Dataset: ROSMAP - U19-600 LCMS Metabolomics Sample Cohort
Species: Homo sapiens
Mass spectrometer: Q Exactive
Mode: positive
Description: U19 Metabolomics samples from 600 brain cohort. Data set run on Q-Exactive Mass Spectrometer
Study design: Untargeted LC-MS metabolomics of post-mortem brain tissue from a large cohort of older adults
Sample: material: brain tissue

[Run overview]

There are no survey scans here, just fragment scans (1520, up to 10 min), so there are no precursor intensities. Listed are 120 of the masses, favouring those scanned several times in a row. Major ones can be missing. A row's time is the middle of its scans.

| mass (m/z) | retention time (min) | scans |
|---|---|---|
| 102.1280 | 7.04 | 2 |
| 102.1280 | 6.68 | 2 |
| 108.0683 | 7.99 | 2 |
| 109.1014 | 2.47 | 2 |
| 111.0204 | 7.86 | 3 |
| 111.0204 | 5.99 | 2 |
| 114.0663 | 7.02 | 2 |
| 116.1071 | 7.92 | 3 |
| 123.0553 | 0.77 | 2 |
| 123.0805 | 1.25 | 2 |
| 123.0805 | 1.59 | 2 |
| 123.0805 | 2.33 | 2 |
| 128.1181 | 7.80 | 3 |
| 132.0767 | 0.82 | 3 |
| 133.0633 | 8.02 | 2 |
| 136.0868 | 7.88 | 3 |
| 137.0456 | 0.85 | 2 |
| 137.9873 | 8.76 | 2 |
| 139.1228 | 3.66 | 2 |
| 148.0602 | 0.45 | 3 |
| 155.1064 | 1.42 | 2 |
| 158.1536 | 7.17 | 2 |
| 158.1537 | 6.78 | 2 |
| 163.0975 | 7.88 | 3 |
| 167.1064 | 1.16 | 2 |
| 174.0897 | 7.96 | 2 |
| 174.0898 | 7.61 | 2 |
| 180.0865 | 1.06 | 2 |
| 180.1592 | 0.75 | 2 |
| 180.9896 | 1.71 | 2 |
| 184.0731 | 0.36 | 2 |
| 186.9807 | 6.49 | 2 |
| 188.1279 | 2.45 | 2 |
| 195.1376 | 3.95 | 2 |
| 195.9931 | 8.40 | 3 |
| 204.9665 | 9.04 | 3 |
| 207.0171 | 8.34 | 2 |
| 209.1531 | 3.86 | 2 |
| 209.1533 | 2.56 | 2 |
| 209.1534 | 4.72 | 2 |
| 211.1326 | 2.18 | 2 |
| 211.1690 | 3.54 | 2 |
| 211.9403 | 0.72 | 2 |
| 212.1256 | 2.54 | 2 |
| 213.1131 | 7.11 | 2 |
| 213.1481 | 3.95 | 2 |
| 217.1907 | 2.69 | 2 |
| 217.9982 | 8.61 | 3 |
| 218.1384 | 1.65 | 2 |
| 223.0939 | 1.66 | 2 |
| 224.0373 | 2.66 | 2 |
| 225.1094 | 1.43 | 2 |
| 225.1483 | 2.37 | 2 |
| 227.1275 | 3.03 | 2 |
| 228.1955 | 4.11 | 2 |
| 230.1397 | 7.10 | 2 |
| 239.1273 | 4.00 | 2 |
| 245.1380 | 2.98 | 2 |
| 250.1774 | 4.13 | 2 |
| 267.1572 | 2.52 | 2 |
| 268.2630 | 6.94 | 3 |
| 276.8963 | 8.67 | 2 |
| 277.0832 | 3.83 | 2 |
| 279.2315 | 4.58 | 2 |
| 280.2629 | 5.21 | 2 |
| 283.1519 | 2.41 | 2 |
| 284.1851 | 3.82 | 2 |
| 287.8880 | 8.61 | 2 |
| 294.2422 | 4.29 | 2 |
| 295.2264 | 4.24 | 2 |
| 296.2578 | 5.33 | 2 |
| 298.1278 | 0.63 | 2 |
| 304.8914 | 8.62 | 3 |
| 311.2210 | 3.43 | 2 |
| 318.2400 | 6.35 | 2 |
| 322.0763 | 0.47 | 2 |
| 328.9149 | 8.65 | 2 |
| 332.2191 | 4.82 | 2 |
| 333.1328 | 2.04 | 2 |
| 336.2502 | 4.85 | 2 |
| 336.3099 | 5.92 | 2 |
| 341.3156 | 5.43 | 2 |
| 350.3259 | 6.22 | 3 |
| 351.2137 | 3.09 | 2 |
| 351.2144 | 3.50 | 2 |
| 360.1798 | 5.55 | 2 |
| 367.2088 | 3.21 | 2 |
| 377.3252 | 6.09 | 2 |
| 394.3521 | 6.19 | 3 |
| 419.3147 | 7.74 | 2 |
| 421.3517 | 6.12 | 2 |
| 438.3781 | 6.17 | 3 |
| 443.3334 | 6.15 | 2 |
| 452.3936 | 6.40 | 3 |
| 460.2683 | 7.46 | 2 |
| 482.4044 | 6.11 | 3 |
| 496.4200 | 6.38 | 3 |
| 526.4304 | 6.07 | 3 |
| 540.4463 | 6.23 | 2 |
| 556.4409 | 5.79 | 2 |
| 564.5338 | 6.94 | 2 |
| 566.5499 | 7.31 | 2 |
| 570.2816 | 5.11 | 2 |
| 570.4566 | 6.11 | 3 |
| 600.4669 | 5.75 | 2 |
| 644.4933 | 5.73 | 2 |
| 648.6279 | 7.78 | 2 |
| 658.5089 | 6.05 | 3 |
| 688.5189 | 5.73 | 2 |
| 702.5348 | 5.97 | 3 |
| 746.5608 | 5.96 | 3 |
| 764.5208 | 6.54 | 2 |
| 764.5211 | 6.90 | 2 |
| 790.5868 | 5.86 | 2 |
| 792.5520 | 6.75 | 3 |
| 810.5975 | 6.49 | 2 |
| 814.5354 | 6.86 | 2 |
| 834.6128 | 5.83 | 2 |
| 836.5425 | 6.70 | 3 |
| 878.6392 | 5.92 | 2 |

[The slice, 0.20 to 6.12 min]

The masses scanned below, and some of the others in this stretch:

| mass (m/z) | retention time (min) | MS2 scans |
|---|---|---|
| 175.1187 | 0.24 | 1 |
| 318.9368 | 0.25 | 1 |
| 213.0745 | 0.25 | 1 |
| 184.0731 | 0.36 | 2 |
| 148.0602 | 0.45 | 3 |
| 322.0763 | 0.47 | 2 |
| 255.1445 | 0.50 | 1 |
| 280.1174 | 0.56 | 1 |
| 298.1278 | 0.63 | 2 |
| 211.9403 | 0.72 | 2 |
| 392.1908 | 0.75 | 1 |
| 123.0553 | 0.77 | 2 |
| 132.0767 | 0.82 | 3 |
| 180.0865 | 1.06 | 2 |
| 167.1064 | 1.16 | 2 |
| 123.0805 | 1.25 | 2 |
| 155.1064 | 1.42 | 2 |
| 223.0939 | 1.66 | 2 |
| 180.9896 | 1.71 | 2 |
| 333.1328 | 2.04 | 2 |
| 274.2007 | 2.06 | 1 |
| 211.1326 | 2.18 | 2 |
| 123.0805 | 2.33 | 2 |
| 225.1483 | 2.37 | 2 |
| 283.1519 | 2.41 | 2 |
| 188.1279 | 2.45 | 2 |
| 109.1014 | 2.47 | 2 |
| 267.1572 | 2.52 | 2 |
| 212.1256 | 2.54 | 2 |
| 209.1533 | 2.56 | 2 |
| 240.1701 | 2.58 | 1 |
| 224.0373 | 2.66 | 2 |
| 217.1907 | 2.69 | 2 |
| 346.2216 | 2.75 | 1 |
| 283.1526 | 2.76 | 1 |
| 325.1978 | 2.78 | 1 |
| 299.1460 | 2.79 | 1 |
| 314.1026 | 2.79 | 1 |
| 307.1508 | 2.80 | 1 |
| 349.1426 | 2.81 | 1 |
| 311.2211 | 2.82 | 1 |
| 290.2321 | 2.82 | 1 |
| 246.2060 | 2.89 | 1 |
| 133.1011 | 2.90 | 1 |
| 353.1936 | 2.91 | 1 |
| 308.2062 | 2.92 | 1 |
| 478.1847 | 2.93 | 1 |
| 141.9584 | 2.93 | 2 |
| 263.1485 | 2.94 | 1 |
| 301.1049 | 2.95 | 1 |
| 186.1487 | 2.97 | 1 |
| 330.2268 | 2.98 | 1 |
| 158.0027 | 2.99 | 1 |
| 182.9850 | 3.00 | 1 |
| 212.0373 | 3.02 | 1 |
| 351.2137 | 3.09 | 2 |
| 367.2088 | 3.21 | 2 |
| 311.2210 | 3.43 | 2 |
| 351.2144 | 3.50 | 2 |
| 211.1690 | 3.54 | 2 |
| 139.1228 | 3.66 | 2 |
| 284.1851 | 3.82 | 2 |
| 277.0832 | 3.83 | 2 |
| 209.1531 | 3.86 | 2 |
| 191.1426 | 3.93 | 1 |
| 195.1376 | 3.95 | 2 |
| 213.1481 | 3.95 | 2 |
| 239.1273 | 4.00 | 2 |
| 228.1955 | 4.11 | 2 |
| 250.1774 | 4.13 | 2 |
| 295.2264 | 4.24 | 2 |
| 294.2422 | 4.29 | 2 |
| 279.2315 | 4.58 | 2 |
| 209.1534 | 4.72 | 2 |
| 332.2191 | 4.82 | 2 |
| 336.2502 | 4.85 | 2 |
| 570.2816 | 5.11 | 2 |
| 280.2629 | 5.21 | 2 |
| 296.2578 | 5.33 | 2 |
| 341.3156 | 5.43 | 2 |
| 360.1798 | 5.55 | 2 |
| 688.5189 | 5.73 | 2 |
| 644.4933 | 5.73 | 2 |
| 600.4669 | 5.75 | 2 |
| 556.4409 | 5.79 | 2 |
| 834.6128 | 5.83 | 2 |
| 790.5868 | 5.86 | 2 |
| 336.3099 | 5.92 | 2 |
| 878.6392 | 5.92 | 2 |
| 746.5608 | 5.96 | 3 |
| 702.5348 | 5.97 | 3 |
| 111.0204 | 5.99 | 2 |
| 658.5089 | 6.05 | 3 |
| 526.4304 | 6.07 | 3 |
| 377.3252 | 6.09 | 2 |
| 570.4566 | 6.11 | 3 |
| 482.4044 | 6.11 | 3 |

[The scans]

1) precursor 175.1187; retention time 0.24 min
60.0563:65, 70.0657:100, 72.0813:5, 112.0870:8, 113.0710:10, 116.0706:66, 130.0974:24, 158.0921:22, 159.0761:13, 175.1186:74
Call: C6H14N4O2, seen as [M+H]+. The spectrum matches Arginine, O=C(O)C(N)CCCNC(=N)N (MSI level 2). No standard was run, so an isomer is possible. Compound class: Organic acids and derivatives > Carboxylic acids and derivatives.
Peaks:
175.1186 C6H15N4O2+ (precursor)
158.0921 C6H12N3O2+ (loss of NH3)
130.0974 C5H12N3O+ (loss of CH3NO)
116.0706 C5H10NO2+ from *CCCC(N)C(=O)O
113.0710 C5H9N2O+ (loss of CH6N2O)
112.0870 C5H10N3+ (loss of CH5NO2)
72.0813 C4H10N+
70.0657 C4H8N+

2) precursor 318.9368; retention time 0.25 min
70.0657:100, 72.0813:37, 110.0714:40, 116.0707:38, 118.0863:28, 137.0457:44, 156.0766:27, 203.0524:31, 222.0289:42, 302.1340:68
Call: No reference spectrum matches. No confident formula. Small ions: 118.0863 C5H12NO2+, 116.0707 C5H10NO2+, 110.0714 C5H8N3+, 72.0813 C4H10N+, 70.0657 C4H8N+. Often a marker: 110.0714 (histidine immonium), 70.0657 (proline immonium); isomers are possible.

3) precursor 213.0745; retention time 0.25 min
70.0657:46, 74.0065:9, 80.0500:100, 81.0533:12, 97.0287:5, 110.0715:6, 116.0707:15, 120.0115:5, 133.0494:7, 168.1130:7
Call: Comes out with scan 1, and the two masses fit one molecule, C6H14N4O2, as [M+H]+ there and [M+K]+ here. Tentatively Arginine, NC(N)=NCCCC(N)C(=O)O (C6H14N4O2, [M+K]+). A better scan would help confirm this. (p = 0.53).
Possible structures for C6H14N4O2 [M+K]+ (probability):
Arginine, NC(N)=NCCCC(N)C(=O)O, p=0.53
none of these, p=0.47
Peaks:
116.0707 C5H10NO2+ (loss of CH4KN3)
110.0715 C5H8N3+
80.0500 C5H6N+
70.0657 C4H8N+

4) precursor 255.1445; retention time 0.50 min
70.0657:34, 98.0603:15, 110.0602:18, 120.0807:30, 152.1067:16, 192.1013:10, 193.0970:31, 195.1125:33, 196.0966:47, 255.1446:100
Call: Likely formula C11H18N4O3 ([M+H]+, ion C11H19N4O3+). (p = 0.75). Likely class: Carboxylic acids and derivatives.
Peaks:
255.1446 C11H19N4O3+ (precursor)
196.0966 C10H14NO3+ (loss of CH5N3)
195.1125 C10H15N2O2+ (loss of CH4N2O)
193.0970 C10H13N2O2+ (loss of CH6N2O)
152.1067 C9H14NO+
120.0807 C8H10N+
110.0602 C6H8NO+
98.0603 C5H8NO+
70.0657 C4H8N+

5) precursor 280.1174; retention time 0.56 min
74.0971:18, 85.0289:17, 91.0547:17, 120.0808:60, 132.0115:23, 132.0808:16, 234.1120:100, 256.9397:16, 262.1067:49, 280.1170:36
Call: Best ion formula, uncertain: C14H18NO5+. (p = 0.59).
Peaks:
280.1170 C14H18NO5+ (precursor)
234.1120 C13H16NO3+ (loss of CH2O2)
132.0808 C9H10N+
120.0808 C8H10N+
91.0547 C7H7+
85.0289 C4H5O2+
74.0971 C4H12N+

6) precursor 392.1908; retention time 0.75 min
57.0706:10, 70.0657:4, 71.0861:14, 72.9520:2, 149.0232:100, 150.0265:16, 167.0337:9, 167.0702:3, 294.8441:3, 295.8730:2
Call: Best ion formula, uncertain: C17H30NO9+. (p = 0.60).
Peaks:
167.0337 C8H7O4+
149.0232 C8H5O3+
71.0861 C5H11+
57.0706 C4H9+

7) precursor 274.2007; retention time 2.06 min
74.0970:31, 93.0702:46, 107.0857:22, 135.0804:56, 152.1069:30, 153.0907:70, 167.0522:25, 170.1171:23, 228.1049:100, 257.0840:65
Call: Best ion formula, uncertain: C14H28NO4+. A better scan would help confirm this.

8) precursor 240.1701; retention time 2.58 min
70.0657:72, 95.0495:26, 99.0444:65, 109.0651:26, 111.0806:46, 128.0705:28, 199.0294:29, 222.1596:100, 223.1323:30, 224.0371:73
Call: Best ion formula, uncertain: C12H22N3O2+. (p = 0.53).
Peaks:
222.1596 C12H20N3O+ (loss of H2O)
128.0705 C6H10NO2+
111.0806 C7H11O+
109.0651 C7H9O+
99.0444 C5H7O2+
95.0495 C6H7O+
70.0657 C4H8N+

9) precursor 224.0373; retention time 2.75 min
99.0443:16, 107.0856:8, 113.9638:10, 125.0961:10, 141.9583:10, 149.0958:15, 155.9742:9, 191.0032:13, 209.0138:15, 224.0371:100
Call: Ion formula C10H10NO3S+; adduct and structure open. A better scan would help confirm this.

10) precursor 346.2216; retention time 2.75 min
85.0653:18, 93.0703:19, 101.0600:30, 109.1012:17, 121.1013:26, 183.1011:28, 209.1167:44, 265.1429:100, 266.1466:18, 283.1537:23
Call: Likely formula C17H28O6 ([M+NH4]+, ion C17H32NO6+). (p = 0.79).
Peaks:
283.1537 C15H23O5+
265.1429 C15H21O4+
183.1011 C10H15O3+
121.1013 C9H13+
109.1012 C8H13+
101.0600 C5H9O2+
93.0703 C7H9+
85.0653 C5H9O+

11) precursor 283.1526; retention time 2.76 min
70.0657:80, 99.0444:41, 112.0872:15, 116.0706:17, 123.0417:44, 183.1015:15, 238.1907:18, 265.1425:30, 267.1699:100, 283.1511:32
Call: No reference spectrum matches. No confident formula. Precursor loses H2O to 265.1425. Small ions: 116.0706 C5H10NO2+, 112.0872 C5H10N3+, 99.0444 C5H7O2+.

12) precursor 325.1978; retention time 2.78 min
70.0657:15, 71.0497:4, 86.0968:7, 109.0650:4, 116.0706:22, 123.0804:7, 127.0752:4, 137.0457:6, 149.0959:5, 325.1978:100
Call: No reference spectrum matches. Formula candidates: C14H25N6O3+, score 0.33. Small ions: 137.0457 C5H5N4O+, 127.0752 C7H11O2+, 123.0804 C8H11O+, 116.0706 C5H10NO2+, 109.0650 C7H9O+, 86.0968 C5H12N+, 71.0497 C4H7O+, 70.0657 C4H8N+. Often a marker: 86.0968 (leucine or isoleucine immonium), 70.0657 (proline immonium); isomers are possible.

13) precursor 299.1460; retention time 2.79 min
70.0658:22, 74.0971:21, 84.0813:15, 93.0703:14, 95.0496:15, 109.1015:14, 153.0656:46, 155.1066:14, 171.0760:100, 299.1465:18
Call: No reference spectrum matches. No confident formula. Small ions: 155.1066 C9H15O2+, 153.0656 C7H9N2O2+, 109.1015 C8H13+, 95.0496 C6H7O+, 93.0703 C7H9+, 84.0813 C5H10N+. Often a marker: 84.0813 (lysine or pipecolate immonium); isomers are possible.

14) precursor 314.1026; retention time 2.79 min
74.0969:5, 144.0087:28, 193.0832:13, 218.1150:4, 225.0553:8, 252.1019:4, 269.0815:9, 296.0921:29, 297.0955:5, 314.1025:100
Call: Likely formula C12H21NO5S ([M+Na]+, ion C12H21NNaO5S+). (p = 0.95). Likely class: Carboxylic acids and derivatives.
Peaks:
314.1025 C12H21NNaO5S+ (precursor)
269.0815 C11H18NaO4S+ (loss of CH3NO)
225.0553 C9H14NaO3S+ (loss of C3H7NO2)
218.1150 C11H17NNaO2+ (loss of CH4O3S)
193.0832 C9H14NaO3+
74.0969 C4H12N+

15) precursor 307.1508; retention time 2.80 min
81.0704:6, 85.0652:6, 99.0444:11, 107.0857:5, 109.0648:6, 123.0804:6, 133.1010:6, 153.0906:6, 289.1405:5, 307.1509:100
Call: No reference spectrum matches. No confident formula. Precursor loses H2O to 289.1405. Small ions: 133.1010 C10H13+, 123.0804 C8H11O+, 109.0648 C7H9O+, 107.0857 C8H11+, 99.0444 C5H7O2+, 85.0652 C5H9O+, 81.0704 C6H9+.

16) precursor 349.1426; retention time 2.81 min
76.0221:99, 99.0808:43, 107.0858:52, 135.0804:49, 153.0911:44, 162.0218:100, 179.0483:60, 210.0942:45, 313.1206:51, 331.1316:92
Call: Likely formula C14H24N2O6S ([M+H]+, ion C14H25N2O6S+). (p = 0.88). Likely class: Carboxylic acids and derivatives.
Possible structures for C14H24N2O6S [M+H]+ (probability):
CCCCCC(=O)C(CC(=O)O)SCC(N)C(=O)NCC(=O)O (in silico), p=0.10
none of these, p=0.90
Peaks:
210.0942 C11H16NOS+
179.0483 C5H11N2O3S+
162.0218 C5H8NO3S+
153.0911 C9H13O2+
135.0804 C9H11O+
107.0858 C8H11+
99.0808 C6H11O+
76.0221 C2H6NS+

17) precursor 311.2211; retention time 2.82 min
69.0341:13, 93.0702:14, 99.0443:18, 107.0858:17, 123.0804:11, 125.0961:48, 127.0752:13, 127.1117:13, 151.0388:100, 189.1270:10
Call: Likely formula C18H30O4 ([M+H]+, ion C18H31O4+). (p = 0.75).
Peaks:
151.0388 C8H7O3+
127.1117 C8H15O+
127.0752 C7H11O2+
125.0961 C8H13O+
123.0804 C8H11O+
107.0858 C8H11+
99.0443 C5H7O2+
93.0702 C7H9+
69.0341 C4H5O+

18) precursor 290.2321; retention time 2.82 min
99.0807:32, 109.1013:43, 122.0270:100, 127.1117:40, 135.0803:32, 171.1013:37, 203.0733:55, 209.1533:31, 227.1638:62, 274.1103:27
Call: Likely formula C15H28O4 ([M+NH4]+, ion C15H32NO4+). (p = 0.83).
Peaks:
227.1638 C13H23O3+
209.1533 C13H21O2+
135.0803 C9H11O+
127.1117 C8H15O+
109.1013 C8H13+
99.0807 C6H11O+

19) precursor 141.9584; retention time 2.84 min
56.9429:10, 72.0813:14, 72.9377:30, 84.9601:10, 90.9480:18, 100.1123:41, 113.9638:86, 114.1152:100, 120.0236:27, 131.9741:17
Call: Likely inorganic or metal-containing ion. (p = 0.80)

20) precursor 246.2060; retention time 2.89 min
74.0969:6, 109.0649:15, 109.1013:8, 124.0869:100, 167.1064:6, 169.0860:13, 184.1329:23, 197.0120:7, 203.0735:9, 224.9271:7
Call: Best ion formula, uncertain: C13H28NO3+. A better scan would help confirm this.

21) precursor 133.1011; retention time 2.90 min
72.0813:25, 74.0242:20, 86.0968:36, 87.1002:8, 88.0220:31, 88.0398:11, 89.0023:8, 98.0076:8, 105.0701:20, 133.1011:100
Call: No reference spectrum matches. No confident formula. Precursor loses C2H4 to 105.0701. Small ions: 105.0701 C8H9+.

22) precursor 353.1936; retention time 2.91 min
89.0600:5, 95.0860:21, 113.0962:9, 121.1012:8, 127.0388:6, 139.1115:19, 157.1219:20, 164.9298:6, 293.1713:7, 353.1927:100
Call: Best ion formula, uncertain: C17H30NaO6+. (p = 0.56).
Peaks:
353.1927 C17H30NaO6+ (precursor)
157.1219 C9H17O2+
139.1115 C9H15O+
127.0388 C6H7O3+
121.1012 C9H13+
113.0962 C7H13O+
95.0860 C7H11+
89.0600 C4H9O2+

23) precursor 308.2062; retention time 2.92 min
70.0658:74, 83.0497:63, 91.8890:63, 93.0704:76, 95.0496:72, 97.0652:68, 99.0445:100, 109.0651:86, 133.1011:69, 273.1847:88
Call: Best ion formula, uncertain: C14H30NO6+. (p = 0.65).
Peaks:
133.1011 C10H13+
109.0651 C7H9O+
99.0445 C5H7O2+
97.0652 C6H9O+
95.0496 C6H7O+
93.0704 C7H9+
83.0497 C5H7O+
70.0658 C4H8N+

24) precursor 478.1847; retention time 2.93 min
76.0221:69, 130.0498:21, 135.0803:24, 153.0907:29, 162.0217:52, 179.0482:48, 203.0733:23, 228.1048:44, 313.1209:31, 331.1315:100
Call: Likely formula C19H31N3O9S ([M+H]+, ion C19H32N3O9S+). (p = 0.98). Likely class: Carboxylic acids and derivatives.
Possible structures for C19H31N3O9S [M+H]+ (probability):
CCCCCC(=O)C(CC(=O)O)SCC(NC(=O)CCC(N)C(=O)O)C(=O)NCC(=O)O (in silico), p=0.05
NC(CCC(=O)NC(CSC1CC(=O)OC1CCCCCO)C(=O)NCC(=O)O)C(=O)O (in silico), p=0.04
CCCCCC(=O)CC(SCC(NC(=O)CCC(N)C(=O)O)C(=O)NCC(=O)O)C(=O)O (in silico), p=0.03
none of these, p=0.88
Peaks:
228.1048 C11H18NO2S+
179.0482 C5H11N2O3S+
162.0217 C5H8NO3S+
153.0907 C9H13O2+
135.0803 C9H11O+
130.0498 C5H8NO3+
76.0221 C2H6NS+

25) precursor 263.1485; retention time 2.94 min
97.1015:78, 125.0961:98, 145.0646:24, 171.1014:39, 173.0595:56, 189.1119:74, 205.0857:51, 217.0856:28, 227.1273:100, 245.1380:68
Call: C12H22O6, [M+H]+: MG 9:1;O2 or an isomer (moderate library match). Only the carbons, unsaturation and extra oxygens of the chain are known. Compound class: monoacylglycerol.
Peaks:
245.1380 C12H21O5+ (loss of H2O)
227.1273 C12H19O4+ (loss of 2 H2O)
189.1119 C9H17O4+ (loss of C3H6O2)
171.1014 C9H15O3+ (loss of C3H8O3)
125.0961 C8H13O+
97.1015 C7H13+

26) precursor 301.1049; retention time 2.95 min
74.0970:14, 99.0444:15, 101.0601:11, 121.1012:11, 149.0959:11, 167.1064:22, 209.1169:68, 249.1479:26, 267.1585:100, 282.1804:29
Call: Comes out with scan 25, and together they fit one molecule, C12H22O6, as [M+H]+ there and [M+K]+ here. Without that clue: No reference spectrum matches. No confident formula. Small ions: 149.0959 C10H13O+, 121.1012 C9H13+, 101.0601 C5H9O2+, 99.0444 C5H7O2+, 74.0970 C4H12N+.

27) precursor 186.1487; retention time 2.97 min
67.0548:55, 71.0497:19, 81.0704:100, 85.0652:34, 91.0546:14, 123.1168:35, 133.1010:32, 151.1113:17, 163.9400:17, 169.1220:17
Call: Likely formula C10H16O2 ([M+NH4]+, ion C10H20NO2+). (p = 0.80).
Peaks:
169.1220 C10H17O2+ (loss of NH3)
151.1113 C10H15O+ (loss of H2O + NH3)
133.1010 C10H13+ (loss of 2 H2O + NH3)
123.1168 C9H15+ (loss of CH5NO2)
91.0546 C7H7+
85.0652 C5H9O+
81.0704 C6H9+
71.0497 C4H7O+
67.0548 C5H7+

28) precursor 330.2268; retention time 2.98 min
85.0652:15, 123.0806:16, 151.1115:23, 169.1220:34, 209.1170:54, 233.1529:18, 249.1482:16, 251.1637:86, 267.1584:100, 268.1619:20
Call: Likely formula C17H28O5 ([M+NH4]+, ion C17H32NO5+). (p = 0.84).
Possible structures for C17H28O5 [M+NH4]+ (probability):
Arteether, CCOC1OC2OC3(C)CCC4C(C)CCC(C1C)C24OO3, p=0.23
none of these, p=0.77
Peaks:
251.1637 C15H23O3+
249.1482 C15H21O3+
169.1220 C10H17O2+
151.1115 C10H15O+
123.0806 C8H11O+
85.0652 C5H9O+

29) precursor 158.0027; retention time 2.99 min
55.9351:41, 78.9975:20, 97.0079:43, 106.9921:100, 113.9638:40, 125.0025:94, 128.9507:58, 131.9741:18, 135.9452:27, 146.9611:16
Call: Probably not a sample metabolite as such: iron adduct ion, FeC5H10O2+. A better scan would help confirm this. (p = 0.95)

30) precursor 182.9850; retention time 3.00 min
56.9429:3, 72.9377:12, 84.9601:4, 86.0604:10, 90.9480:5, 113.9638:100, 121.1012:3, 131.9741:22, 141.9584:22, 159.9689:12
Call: Likely inorganic or metal-containing ion. (p = 0.80)

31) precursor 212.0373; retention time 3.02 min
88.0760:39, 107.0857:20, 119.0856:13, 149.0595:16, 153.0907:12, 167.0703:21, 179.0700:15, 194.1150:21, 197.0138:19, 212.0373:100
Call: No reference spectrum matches. No confident formula.

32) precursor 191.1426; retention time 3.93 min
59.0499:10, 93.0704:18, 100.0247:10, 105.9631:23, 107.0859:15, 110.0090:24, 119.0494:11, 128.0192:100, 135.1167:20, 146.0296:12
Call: Ion formula C13H19O+; adduct and structure open. Possibly formed in the source. Much of the strong signal is not assigned to this ion.

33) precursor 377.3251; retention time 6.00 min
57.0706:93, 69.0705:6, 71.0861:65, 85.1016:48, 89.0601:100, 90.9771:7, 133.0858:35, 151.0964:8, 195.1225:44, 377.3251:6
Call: [M+H]+ of C21H44O5; a weak lead is 2-[2-[2-(2-tridecoxyethoxy)ethoxy]ethoxy]ethanol, CCCCCCCCCCCCCOCCOCCOCCOCCO or something close to it. (p = 0.57). Likely class: Organooxygen compounds.
Peaks:
377.3251 C21H45O5+ (precursor)
195.1225 C8H19O5+
151.0964 C6H15O4+
85.1016 C6H13+
71.0861 C5H11+
69.0705 C5H9+
57.0706 C4H9+

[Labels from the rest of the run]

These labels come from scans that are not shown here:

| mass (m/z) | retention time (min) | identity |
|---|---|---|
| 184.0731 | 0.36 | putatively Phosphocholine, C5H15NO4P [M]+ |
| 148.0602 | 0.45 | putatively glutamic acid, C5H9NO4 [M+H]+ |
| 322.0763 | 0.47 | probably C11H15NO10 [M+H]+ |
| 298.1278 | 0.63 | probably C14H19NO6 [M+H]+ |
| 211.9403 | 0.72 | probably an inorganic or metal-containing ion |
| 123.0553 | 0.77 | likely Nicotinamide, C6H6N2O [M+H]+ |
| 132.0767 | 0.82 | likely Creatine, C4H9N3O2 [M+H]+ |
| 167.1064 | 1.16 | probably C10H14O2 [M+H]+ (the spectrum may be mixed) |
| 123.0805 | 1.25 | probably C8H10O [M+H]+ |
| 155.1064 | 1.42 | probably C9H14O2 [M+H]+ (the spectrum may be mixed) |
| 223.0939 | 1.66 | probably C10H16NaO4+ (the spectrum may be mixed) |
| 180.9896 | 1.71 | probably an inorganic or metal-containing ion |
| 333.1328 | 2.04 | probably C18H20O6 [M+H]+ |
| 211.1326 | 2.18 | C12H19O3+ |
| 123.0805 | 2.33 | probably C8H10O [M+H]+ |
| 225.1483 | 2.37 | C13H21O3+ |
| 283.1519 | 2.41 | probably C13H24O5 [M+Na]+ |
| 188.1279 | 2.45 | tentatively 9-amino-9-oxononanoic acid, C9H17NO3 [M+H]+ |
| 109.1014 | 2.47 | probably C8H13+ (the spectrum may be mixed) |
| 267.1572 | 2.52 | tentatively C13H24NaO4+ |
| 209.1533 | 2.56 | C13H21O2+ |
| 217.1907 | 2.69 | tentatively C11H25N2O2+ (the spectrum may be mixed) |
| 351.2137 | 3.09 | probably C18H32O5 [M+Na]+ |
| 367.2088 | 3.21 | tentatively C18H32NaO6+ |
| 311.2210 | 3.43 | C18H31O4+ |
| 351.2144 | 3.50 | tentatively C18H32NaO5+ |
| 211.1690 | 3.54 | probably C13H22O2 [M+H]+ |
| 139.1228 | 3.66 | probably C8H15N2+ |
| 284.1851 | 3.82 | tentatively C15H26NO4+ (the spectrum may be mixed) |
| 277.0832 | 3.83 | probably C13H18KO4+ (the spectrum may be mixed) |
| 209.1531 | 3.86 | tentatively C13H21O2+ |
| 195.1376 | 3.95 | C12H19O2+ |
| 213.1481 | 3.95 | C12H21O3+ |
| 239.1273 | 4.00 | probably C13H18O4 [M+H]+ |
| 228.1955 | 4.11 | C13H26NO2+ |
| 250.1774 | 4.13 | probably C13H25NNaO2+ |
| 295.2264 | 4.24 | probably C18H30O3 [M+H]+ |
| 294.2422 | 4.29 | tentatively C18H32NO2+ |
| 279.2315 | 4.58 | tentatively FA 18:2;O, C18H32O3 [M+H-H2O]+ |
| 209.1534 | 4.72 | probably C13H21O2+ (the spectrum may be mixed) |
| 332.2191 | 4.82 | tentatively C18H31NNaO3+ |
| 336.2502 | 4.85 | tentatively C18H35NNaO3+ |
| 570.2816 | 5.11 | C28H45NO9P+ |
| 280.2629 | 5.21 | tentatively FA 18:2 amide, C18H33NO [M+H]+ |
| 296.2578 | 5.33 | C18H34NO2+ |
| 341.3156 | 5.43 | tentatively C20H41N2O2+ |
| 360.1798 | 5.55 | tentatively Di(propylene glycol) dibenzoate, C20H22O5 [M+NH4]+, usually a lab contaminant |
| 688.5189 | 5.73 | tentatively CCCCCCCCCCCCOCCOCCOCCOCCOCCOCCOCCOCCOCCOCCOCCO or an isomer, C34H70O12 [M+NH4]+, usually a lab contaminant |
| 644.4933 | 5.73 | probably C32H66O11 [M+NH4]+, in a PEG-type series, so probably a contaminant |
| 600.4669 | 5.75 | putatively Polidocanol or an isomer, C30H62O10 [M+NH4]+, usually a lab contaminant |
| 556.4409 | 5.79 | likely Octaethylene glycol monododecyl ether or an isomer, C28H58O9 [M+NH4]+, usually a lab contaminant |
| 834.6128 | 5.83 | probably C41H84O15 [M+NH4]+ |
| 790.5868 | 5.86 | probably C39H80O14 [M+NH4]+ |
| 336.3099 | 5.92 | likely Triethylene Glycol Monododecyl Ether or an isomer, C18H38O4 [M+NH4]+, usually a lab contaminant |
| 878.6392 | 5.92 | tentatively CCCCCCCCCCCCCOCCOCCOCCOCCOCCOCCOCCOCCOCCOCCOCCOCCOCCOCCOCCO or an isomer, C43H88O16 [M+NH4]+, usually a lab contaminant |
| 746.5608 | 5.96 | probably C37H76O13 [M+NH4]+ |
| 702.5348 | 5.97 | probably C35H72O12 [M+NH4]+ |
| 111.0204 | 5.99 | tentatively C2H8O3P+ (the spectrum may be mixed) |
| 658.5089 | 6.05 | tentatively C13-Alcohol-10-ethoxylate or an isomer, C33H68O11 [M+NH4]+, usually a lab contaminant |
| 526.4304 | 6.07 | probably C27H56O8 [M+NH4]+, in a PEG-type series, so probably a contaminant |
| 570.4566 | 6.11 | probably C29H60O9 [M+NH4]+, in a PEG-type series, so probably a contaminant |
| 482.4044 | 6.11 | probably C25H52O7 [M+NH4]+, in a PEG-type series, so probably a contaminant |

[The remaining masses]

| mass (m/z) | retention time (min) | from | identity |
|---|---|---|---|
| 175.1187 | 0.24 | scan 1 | putatively Arginine, C6H14N4O2 [M+H]+ |
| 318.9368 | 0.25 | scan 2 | no label |
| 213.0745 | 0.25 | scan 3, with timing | probably [M+K]+ of the molecule that gives 175.1187 (putatively Arginine) |
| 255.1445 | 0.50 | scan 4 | probably C11H18N4O3 [M+H]+ |
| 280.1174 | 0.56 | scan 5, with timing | probably [M+H-H2O]+ of the molecule that gives 298.1278 (C14H19NO6) |
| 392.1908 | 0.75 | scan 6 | tentatively C17H30NO9+ |
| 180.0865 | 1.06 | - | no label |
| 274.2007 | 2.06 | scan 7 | tentatively C14H28NO4+ |
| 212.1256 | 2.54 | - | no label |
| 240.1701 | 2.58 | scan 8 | tentatively C12H22N3O2+ |
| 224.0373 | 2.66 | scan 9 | probably C10H10NO3S+ |
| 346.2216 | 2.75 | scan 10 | probably C17H28O6 [M+NH4]+ |
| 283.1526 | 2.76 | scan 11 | no label |
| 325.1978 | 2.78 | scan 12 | no label |
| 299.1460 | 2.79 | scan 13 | no label |
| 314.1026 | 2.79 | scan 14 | probably C12H21NO5S [M+Na]+ |
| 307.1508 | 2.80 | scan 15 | no label |
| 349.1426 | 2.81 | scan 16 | probably C14H24N2O6S [M+H]+ |
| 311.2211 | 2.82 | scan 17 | probably C18H30O4 [M+H]+ |
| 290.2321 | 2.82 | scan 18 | probably C15H28O4 [M+NH4]+ |
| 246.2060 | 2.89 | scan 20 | tentatively C13H28NO3+ |
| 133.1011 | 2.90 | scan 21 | no label |
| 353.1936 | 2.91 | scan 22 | tentatively C17H30NaO6+ |
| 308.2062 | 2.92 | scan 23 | tentatively C14H30NO6+ |
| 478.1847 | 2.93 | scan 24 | probably C19H31N3O9S [M+H]+ |
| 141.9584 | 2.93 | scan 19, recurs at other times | probably an inorganic or metal-containing ion (perhaps background, or a peak's tail) |
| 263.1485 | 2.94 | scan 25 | tentatively MG 9:1;O2 or an isomer, C12H22O6 [M+H]+ |
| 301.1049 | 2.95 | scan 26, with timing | probably [M+K]+ of the molecule that gives 263.1485 (tentatively MG 9:1;O2 or an isomer) |
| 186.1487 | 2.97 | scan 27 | probably C10H16O2 [M+NH4]+ |
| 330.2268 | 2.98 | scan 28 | probably C17H28O5 [M+NH4]+ |
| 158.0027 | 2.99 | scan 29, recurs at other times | probably an iron adduct ion (perhaps background, or a peak's tail) |
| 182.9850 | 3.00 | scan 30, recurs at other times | probably an inorganic or metal-containing ion (perhaps background, or a peak's tail) |
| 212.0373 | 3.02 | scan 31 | no label |
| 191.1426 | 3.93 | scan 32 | probably C13H19O+ (the spectrum may be mixed) |
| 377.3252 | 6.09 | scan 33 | tentatively 2-[2-[2-(2-tridecoxyethoxy)ethoxy]ethoxy]ethanol or an isomer, C21H44O5 [M+H]+, usually a lab contaminant |

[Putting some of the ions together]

- At 0.24 min, 2 masses probably come from one molecule, putatively Arginine (C6H14N4O2): 175.1187 [M+H]+ and 213.0745 [M+K]+.
- At 0.63 min, 2 masses probably come from one molecule, C14H19NO6: 298.1278 [M+H]+ and 280.1174 [M+H-H2O]+.
- At 2.94 min, 2 masses probably come from one molecule, tentatively MG 9:1;O2 or an isomer (C12H22O6): 263.1485 [M+H]+ and 301.1049 [M+K]+.